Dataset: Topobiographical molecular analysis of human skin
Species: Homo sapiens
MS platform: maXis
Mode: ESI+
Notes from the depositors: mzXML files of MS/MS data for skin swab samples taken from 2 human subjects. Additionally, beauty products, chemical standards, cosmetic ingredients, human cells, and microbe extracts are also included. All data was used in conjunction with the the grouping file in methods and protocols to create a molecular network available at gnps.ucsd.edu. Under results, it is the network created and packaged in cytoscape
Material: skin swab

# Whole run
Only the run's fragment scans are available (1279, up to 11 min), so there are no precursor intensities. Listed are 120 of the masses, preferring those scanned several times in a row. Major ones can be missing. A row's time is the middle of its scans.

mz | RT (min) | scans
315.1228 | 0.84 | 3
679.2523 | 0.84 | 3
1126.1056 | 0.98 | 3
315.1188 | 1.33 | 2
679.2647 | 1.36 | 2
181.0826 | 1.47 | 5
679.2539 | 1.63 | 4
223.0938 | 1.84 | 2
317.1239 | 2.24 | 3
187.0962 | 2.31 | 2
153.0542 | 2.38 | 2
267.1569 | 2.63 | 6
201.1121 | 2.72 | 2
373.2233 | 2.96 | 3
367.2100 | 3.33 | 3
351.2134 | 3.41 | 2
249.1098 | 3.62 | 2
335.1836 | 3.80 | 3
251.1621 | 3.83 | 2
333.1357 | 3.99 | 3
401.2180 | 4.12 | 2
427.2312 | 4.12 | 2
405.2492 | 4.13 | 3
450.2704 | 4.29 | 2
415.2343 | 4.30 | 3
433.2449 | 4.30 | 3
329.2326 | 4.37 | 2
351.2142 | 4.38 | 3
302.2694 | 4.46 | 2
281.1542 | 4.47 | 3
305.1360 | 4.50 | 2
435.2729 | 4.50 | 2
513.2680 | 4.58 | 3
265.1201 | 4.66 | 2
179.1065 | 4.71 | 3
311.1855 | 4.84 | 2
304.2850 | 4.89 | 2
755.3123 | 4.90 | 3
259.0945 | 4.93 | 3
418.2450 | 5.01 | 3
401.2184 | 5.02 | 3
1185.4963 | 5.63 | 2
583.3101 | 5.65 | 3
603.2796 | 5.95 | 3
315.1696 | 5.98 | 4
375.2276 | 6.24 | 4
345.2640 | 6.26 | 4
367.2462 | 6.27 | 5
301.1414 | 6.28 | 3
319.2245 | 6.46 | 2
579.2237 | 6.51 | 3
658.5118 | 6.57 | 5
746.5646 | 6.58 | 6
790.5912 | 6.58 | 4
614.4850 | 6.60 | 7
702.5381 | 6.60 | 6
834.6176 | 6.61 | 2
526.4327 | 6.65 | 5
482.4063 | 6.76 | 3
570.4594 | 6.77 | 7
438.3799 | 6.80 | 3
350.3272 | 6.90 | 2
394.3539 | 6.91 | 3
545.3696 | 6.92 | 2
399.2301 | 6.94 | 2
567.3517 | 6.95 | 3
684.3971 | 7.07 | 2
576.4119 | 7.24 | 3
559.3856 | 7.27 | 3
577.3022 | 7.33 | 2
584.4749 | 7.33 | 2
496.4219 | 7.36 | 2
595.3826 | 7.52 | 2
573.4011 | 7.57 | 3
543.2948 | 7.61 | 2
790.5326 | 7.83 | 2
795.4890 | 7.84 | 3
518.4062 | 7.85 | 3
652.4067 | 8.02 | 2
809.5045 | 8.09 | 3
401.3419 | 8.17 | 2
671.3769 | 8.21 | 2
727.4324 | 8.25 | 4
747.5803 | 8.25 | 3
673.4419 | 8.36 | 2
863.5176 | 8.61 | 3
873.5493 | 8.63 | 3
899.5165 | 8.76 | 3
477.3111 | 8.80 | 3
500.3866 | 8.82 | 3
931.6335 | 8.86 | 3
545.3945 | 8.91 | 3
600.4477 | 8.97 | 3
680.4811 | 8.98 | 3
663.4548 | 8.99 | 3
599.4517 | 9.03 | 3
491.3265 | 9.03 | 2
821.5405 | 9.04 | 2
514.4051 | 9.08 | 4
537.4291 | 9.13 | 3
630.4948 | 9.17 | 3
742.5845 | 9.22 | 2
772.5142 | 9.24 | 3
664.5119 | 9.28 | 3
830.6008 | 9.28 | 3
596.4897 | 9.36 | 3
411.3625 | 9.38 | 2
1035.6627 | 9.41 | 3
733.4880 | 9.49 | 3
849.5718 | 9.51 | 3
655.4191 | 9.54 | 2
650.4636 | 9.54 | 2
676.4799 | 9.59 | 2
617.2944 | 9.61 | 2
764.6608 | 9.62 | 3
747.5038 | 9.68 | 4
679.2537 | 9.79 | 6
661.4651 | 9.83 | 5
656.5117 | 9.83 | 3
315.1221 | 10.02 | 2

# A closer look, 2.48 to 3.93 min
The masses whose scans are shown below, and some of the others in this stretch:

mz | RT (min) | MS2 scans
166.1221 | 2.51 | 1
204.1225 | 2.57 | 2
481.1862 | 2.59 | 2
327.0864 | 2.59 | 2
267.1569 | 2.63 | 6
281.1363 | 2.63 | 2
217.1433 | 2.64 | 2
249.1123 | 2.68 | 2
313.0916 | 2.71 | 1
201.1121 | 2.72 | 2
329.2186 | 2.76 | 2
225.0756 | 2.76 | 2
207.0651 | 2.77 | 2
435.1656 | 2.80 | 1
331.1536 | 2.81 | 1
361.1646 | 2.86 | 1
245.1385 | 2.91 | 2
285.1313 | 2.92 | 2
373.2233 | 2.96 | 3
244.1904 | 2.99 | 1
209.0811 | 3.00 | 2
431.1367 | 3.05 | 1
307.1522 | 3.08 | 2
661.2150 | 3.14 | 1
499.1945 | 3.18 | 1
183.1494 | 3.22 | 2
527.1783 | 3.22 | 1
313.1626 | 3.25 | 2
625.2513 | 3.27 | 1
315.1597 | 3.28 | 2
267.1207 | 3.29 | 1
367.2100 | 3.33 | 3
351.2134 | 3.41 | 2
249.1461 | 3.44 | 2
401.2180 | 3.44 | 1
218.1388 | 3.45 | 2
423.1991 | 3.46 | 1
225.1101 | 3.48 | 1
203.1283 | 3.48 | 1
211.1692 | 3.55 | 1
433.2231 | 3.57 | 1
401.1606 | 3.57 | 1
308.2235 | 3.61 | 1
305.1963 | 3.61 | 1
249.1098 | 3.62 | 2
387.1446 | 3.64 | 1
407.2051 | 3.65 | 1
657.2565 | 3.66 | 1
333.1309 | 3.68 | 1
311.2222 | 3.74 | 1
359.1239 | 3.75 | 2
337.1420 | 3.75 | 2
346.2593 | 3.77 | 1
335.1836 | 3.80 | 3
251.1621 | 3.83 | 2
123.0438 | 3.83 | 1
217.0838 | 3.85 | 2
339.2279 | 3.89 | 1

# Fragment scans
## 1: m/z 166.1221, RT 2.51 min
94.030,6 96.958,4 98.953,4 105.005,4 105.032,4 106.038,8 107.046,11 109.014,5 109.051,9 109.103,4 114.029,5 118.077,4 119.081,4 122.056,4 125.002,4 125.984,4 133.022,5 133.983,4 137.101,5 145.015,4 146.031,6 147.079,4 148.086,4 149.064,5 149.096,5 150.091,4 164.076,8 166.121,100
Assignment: Best ion formula, uncertain: C10H16NO+.

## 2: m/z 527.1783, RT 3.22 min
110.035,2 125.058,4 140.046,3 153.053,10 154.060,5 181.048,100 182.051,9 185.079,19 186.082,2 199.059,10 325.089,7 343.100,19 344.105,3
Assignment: [M+H]+ of C24H30O13; a weak lead is COc1cc(C(=O)OCC2OC(Oc3cc(OC)c(OC)c(OC)c3)C(O)C(O)C2O)cc(OC)c1O or something close to it. Likely class: Tannins.
Annotated peaks:
153.053: C8H9O3+
181.048: C9H9O4+
185.079: C9H13O4+
199.059: C9H11O5+
325.089: C15H17O8+
343.100: C15H19O9+
Structure candidates for C24H30O13 [M+H]+, most likely first:
COc1cc(C(=O)OCC2OC(Oc3cc(OC)c(OC)c(OC)c3)C(O)C(O)C2O)cc(OC)c1O: 0.12
COc1cc(OC)c(OC2OC(COC(=O)c3cc(OC)c(O)c(OC)c3)C(O)C(O)C2O)c(OC)c1 (in silico): 0.04
other: 0.84

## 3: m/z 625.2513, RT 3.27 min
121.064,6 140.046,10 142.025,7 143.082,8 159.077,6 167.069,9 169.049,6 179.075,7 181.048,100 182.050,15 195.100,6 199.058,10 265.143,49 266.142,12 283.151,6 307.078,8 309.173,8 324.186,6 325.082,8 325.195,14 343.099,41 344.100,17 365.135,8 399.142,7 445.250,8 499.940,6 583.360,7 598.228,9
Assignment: C30H41O14+; most likely C30H40O14 as [M+H]+. No structure assigned. A better scan would help confirm this.
Annotated peaks:
121.064: C8H9O+
167.069: C9H11O3+
169.049: C8H9O4+
181.048: C9H9O4+
195.100: C11H15O3+
199.058: C9H11O5+
265.143: C15H21O4+
283.151: C15H23O5+
307.078: C15H15O7+
325.082: C22H13O3+
343.099: C15H19O9+
399.142: C22H23O7+
Structure candidates for C30H40O14 [M+H]+, most likely first:
COc1cc(C(=O)OCC2OC(OC3CC4(C)COC(C)(C3)C4(O)C=CC(C)=CC(=O)O)C(O)C(O)C2O)cc(OC)c1O: 0.21
other: 0.79

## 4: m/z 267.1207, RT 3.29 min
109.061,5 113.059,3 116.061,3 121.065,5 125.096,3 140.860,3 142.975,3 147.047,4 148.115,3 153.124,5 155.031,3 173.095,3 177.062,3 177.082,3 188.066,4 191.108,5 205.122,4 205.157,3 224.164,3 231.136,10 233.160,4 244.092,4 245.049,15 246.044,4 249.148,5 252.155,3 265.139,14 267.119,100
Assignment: Best ion formula, uncertain: C14H19O5+. A better scan would help confirm this.

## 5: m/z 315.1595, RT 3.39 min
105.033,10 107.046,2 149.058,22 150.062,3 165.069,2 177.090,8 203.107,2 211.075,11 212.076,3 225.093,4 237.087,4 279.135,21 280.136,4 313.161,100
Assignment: C19H23O4+; most likely C19H22O4 as [M+H]+. No structure assigned. Much of the strong signal is not assigned to this ion.

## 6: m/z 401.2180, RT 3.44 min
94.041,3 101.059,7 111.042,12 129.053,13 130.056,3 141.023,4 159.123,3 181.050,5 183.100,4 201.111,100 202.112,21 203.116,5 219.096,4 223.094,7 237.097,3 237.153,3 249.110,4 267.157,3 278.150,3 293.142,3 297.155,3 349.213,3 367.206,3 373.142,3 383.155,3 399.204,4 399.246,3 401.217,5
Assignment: Best ion formula, uncertain: C20H33O8+.
Annotated peaks:
101.059: C5H9O2+
111.042: C6H7O2+
129.053: C6H9O3+
181.050: C9H9O4+
183.100: C10H15O3+
201.111: C10H17O4+
223.094: C12H15O4+
401.217: C20H33O8+ (precursor)

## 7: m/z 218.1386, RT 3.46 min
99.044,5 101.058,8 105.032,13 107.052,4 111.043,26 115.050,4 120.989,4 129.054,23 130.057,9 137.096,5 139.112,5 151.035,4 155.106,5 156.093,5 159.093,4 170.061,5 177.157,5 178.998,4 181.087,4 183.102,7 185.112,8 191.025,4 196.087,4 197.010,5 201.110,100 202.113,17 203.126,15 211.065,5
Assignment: C10H20NO4+; most likely C10H16O4 as [M+NH4]+. No structure assigned.
Annotated peaks:
99.044: C5H7O2+
101.058: C5H9O2+
105.032: C7H5O+
111.043: C6H7O2+
129.054: C6H9O3+ (loss of C4H11NO)
137.096: C9H13O+
139.112: C9H15O+ (loss of CH5NO3)
155.106: C9H15O2+ (loss of CH5NO2)
183.102: C10H15O3+ (loss of H2O + NH3)
201.110: C10H17O4+ (loss of NH3)
Structure candidates for C10H16O4 [M+NH4]+, most likely first:
1,6-dioxacyclododecane-7,12-dione, O=C1CCCCC(=O)OCCCCO1: 0.16
2,2-dimethyl-1,4-dioxecane-5,10-dione, CC1(C)COC(=O)CCCCC(=O)O1: 0.14
2,3-dimethyl-1,4-dioxecane-5,10-dione, CC1OC(=O)CCCCC(=O)OC1C: 0.11
other: 0.59

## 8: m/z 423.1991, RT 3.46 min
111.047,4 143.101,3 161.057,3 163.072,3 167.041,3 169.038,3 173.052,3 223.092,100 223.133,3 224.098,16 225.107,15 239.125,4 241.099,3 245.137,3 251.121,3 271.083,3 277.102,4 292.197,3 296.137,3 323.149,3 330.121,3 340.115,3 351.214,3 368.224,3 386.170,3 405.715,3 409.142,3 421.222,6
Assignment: Elutes with scan 7, and together they fit one molecule, C10H16O4, as [M+NH4]+ there and [2M+Na]+ here. The ion is then C20H32NaO8+.
Annotated peaks:
223.092: C10H16NaO4+
225.107: C10H18NaO4+
277.102: C13H18NaO5+

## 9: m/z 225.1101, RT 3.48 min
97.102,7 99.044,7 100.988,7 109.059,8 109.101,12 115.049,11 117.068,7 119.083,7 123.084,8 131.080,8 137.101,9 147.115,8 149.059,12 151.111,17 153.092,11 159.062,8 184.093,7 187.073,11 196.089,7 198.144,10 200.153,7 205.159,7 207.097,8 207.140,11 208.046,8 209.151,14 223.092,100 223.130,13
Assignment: Best ion formula, uncertain: C10H18NaO4+. This ion alone may not settle the call.

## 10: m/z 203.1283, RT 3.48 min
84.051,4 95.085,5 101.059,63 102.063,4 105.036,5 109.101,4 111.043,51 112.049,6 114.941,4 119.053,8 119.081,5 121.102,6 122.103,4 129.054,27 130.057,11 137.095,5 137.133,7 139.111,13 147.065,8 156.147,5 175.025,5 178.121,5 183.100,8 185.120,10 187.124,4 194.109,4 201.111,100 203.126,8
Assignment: Best ion formula, uncertain: C10H19O4+. A better scan would help confirm this.
Annotated peaks:
95.085: C7H11+
101.059: C5H9O2+
109.101: C8H13+ (loss of C2H6O4)
111.043: C6H7O2+
121.102: C9H13+
129.054: C6H9O3+ (loss of C4H10O)
137.095: C9H13O+
139.111: C9H15O+ (loss of CH2O2 + H2O)
147.065: C6H11O4+ (loss of C4H8)
203.126: C10H19O4+ (precursor)

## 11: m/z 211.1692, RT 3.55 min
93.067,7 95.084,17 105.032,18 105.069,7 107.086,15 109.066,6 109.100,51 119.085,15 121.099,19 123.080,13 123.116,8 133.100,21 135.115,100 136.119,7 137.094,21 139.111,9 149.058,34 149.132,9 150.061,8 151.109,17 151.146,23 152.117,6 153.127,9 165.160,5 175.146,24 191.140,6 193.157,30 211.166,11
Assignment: C13H23O2+; most likely C13H22O2 as [M+H]+. No structure assigned.
Annotated peaks:
95.084: C7H11+
105.069: C8H9+
107.086: C8H11+
109.066: C7H9O+
109.100: C8H13+
121.099: C9H13+ (loss of C4H10O2)
123.080: C8H11O+ (loss of C5H12O)
123.116: C9H15+ (loss of C4H8O2)
133.100: C10H13+
135.115: C10H15+ (loss of C3H8O2)
137.094: C9H13O+ (loss of C4H10O)
139.111: C9H15O+ (loss of C4H8O)
149.132: C11H17+ (loss of C2H6O2)
151.109: C10H15O+ (loss of C3H8O)
151.146: C11H19+ (loss of C2H4O2)
153.127: C10H17O+ (loss of C3H6O)
175.146: C13H19+ (loss of 2 H2O)
193.157: C13H21O+ (loss of H2O)
211.166: C13H23O2+ (precursor)

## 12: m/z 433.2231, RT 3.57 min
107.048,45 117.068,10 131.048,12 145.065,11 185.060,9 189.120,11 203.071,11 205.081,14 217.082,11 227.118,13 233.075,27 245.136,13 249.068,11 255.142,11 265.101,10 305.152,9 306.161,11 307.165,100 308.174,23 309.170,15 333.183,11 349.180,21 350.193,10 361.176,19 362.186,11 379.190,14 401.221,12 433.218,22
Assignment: C24H33O7+; most likely C24H32O7 as [M+H]+. No structure assigned. A better scan would help confirm this.
Annotated peaks:
107.048: C7H7O+
117.068: C9H9+
131.048: C9H7O+
145.065: C10H9O+
185.060: C12H9O2+
203.071: C12H11O3+
245.136: C12H21O5+
255.142: C10H23O7+
305.152: C21H21O2+
307.165: C21H23O2+
333.183: C23H25O2+
349.180: C23H25O3+
361.176: C24H25O3+
379.190: C24H27O4+ (loss of 3 H2O)
433.218: C24H33O7+ (precursor)

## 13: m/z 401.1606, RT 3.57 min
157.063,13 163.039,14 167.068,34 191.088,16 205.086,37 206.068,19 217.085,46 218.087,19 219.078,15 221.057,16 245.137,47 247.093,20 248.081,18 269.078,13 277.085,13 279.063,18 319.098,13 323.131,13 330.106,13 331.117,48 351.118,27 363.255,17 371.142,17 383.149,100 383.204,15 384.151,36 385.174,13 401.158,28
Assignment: [M+H-H2O]+ of C22H26O8; a weak lead is syringaresinol, COc1cc(C2OCC3C(c4cc(OC)c(O)c(OC)c4)OCC23)cc(OC)c1O or something close to it.
Annotated peaks:
157.063: C11H9O+
163.039: C9H7O3+
167.068: C9H11O3+
191.088: C8H15O5+
205.086: C12H13O3+
217.085: C13H13O3+
219.078: C16H11O+
221.057: C15H9O2+
247.093: C14H15O4+
269.078: C16H13O4+
319.098: C20H15O4+
331.117: C18H19O6+ (loss of C4H6O)
351.118: C21H19O5+
371.142: C21H23O6+ (loss of CH2O)
383.149: C22H23O6+ (loss of H2O)
401.158: C22H25O7+ (precursor)
Structure candidates for C22H26O8 [M+H-H2O]+, most likely first:
syringaresinol, COc1cc(C2OCC3C(c4cc(OC)c(O)c(OC)c4)OCC23)cc(OC)c1O: 0.34
other: 0.66

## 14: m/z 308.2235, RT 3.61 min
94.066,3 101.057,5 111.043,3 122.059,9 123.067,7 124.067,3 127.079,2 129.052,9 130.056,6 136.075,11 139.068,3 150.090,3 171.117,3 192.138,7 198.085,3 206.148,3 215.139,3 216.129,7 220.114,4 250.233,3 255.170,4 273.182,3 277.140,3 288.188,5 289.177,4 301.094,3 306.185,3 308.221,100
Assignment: Best ion formula, uncertain: C18H30NO3+. A better scan would help confirm this.

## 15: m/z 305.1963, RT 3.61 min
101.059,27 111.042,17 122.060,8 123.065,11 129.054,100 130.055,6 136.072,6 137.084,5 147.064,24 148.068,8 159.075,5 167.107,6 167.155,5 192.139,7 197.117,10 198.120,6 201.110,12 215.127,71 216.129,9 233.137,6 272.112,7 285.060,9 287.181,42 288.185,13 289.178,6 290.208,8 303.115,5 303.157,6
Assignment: C15H29O6+; most likely C15H28O6 as [M+H]+. No structure assigned. Likely class: Fatty Acyls.
Annotated peaks:
101.059: C5H9O2+
111.042: C6H7O2+
123.065: C4H11O4+
129.054: C6H9O3+
147.064: C6H11O4+
167.107: C10H15O2+
201.110: C10H17O4+
215.127: C11H19O4+ (loss of C4H10O2)
233.137: C11H21O5+ (loss of C4H8O)
287.181: C15H27O5+ (loss of H2O)

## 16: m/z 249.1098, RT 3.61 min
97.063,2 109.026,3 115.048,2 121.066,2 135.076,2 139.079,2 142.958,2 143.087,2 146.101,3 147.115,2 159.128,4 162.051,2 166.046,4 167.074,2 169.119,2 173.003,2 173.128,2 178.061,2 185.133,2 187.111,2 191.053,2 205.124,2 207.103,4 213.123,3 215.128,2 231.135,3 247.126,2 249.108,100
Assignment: The ion is C12H18NaO4+. This ion alone may not settle the call.

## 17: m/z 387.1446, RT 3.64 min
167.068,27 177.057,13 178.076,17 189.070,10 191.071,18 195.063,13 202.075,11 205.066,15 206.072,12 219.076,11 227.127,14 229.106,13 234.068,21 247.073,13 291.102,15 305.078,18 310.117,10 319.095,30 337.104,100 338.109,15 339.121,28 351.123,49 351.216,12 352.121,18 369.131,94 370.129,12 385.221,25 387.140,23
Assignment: C21H23O7+; most likely C21H22O7 as [M+H]+. No structure assigned.
Annotated peaks:
167.068: C9H11O3+
189.070: C15H9+
191.071: C11H11O3+
195.063: C10H11O4+
205.066: C15H9O+
229.106: C11H17O5+
291.102: C19H15O3+
305.078: C19H13O4+
319.095: C20H15O4+
337.104: C20H17O5+
339.121: C20H19O5+ (loss of CH4O2)
351.123: C21H19O5+ (loss of 2 H2O)
369.131: C21H21O6+ (loss of H2O)
387.140: C21H23O7+ (precursor)
Structure candidates for C21H22O7 [M+H]+, most likely first:
COc1cc(C2Oc3c(OC)cc(C=CC=O)cc3C2CO)cc(OC)c1O: 0.35
other: 0.65

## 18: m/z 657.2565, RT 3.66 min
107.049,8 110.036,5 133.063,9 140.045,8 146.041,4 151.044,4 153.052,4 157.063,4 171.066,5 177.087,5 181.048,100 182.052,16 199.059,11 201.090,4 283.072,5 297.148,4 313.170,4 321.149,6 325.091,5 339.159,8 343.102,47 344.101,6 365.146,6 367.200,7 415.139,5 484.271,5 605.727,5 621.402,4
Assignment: Best ion formula, uncertain: C34H41O13+. A better scan would help confirm this.
Annotated peaks:
107.049: C7H7O+
133.063: C9H9O+
153.052: C8H9O3+
171.066: C8H11O4+
181.048: C9H9O4+
199.059: C9H11O5+
201.090: C13H13O2+
283.072: C20H11O2+
297.148: C19H21O3+
325.091: C15H17O8+
343.102: C15H19O9+
365.146: C15H25O10+
367.200: C27H27O+

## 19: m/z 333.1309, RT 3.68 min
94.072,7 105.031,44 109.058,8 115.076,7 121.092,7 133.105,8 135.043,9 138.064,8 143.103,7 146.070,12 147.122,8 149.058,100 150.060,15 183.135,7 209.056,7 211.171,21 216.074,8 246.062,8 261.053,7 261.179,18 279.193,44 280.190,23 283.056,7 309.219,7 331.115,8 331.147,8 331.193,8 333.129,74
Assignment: Best ion formula, uncertain: C18H21O6+. This ion alone may not settle the call.
Annotated peaks:
105.031: C7H5O+
115.076: C6H11O2+
135.043: C8H7O2+
149.058: C9H9O2+
333.129: C18H21O6+ (precursor)

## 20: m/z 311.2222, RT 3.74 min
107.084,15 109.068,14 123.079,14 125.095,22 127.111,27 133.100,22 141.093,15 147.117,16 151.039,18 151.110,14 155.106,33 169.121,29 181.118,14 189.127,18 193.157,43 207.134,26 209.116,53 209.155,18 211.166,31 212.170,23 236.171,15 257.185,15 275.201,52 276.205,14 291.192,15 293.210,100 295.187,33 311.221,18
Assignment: Best ion formula, uncertain: C18H31O4+.
Annotated peaks:
107.084: C8H11+
123.079: C8H11O+
125.095: C8H13O+
127.111: C8H15O+
133.100: C10H13+
147.117: C11H15+
151.039: C8H7O3+
151.110: C10H15O+
155.106: C9H15O2+
169.121: C10H17O2+
193.157: C13H21O+
209.116: C12H17O3+
211.166: C13H23O2+
275.201: C18H27O2+ (loss of 2 H2O)
293.210: C18H29O3+ (loss of H2O)
295.187: C17H27O4+ (loss of CH4)
311.221: C18H31O4+ (precursor)

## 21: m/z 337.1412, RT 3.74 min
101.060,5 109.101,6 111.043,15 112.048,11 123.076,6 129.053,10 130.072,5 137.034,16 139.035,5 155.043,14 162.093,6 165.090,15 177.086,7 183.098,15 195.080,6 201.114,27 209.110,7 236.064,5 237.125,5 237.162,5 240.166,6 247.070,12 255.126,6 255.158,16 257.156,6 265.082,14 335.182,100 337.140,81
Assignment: Best ion formula, uncertain: C19H22NaO4+. This ion alone may not settle the call.

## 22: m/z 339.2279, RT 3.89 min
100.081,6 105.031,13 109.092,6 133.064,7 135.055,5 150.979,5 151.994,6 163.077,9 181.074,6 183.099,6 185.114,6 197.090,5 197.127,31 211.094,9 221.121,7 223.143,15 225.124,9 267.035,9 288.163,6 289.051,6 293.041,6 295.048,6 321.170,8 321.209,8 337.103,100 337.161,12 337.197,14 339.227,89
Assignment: Best ion formula, uncertain: C16H32N2NaO4+. This ion alone may not settle the call.

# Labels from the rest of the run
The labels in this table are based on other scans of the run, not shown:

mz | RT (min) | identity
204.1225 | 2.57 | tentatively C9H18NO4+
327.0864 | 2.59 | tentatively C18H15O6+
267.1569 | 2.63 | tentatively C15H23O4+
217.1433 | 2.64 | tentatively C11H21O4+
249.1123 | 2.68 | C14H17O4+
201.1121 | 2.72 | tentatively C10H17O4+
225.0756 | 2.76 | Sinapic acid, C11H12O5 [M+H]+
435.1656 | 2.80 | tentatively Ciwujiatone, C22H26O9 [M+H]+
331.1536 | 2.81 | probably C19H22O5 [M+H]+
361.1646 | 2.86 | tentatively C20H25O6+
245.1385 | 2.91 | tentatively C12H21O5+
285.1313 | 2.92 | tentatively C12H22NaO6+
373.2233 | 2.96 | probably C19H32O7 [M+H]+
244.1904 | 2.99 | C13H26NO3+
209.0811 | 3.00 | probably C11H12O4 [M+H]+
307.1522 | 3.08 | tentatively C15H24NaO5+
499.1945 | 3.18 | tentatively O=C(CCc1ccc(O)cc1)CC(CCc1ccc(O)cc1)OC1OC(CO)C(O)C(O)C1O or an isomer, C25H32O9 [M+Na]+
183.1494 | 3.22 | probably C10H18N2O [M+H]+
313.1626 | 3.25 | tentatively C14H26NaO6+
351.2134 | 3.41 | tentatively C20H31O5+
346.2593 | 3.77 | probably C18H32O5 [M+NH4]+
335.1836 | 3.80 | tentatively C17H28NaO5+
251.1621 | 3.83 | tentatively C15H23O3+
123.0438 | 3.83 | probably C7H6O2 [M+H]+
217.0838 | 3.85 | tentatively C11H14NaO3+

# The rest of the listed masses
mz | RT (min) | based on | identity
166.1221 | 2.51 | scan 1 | tentatively C10H16NO+
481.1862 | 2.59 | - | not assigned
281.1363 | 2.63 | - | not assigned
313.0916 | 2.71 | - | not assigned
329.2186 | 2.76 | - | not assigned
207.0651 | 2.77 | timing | probably [M+H-H2O]+ of the molecule that gives 225.0756 (Sinapic acid)
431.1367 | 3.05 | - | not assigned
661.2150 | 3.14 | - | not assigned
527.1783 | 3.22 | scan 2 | tentatively COc1cc(C(=O)OCC2OC(Oc3cc(OC)c(OC)c(OC)c3)C(O)C(O)C2O)cc(OC)c1O or an isomer, C24H30O13 [M+H]+
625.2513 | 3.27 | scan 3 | probably C30H40O14 [M+H]+
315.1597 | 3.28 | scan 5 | probably C19H22O4 [M+H]+ (the spectrum may be mixed)
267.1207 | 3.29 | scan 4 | tentatively C14H19O5+
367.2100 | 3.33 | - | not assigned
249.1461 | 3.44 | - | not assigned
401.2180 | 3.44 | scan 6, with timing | probably [2M+H]+ of the molecule that gives 218.1388 (C10H16O4)
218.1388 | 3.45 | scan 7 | probably C10H16O4 [M+NH4]+
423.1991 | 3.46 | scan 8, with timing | probably [2M+Na]+ of the molecule that gives 218.1388 (C10H16O4)
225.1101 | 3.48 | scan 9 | tentatively C10H18NaO4+
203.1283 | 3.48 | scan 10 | tentatively C10H19O4+
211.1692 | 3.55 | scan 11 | probably C13H22O2 [M+H]+
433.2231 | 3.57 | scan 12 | probably C24H32O7 [M+H]+
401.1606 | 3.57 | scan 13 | tentatively syringaresinol or an isomer, C22H26O8 [M+H-H2O]+
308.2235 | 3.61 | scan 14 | tentatively C18H30NO3+
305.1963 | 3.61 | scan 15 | probably C15H28O6 [M+H]+
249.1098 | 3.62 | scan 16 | probably C12H18NaO4+
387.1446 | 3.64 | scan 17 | probably C21H22O7 [M+H]+
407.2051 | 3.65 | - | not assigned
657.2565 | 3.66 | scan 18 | tentatively C34H41O13+
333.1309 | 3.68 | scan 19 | tentatively C18H21O6+
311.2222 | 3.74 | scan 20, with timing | probably [M+H-H2O]+ of the molecule that gives 346.2593 (C18H32O5)
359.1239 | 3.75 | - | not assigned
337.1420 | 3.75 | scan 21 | tentatively C19H22NaO4+
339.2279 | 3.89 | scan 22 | tentatively C16H32N2NaO4+

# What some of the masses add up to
- At 2.76 min, 2 masses probably come from one molecule, Sinapic acid (C11H12O5): 225.0756 [M+H]+ and 207.0651 [M+H-H2O]+.
- At 3.45 min, 3 masses probably come from one molecule, C10H16O4: 218.1388 [M+NH4]+, 401.2180 [2M+H]+ and 423.1991 [2M+Na]+.
- At 3.77 min, 2 masses probably come from one molecule, C18H32O5: 346.2593 [M+NH4]+ and 311.2222 [M+H-H2O]+.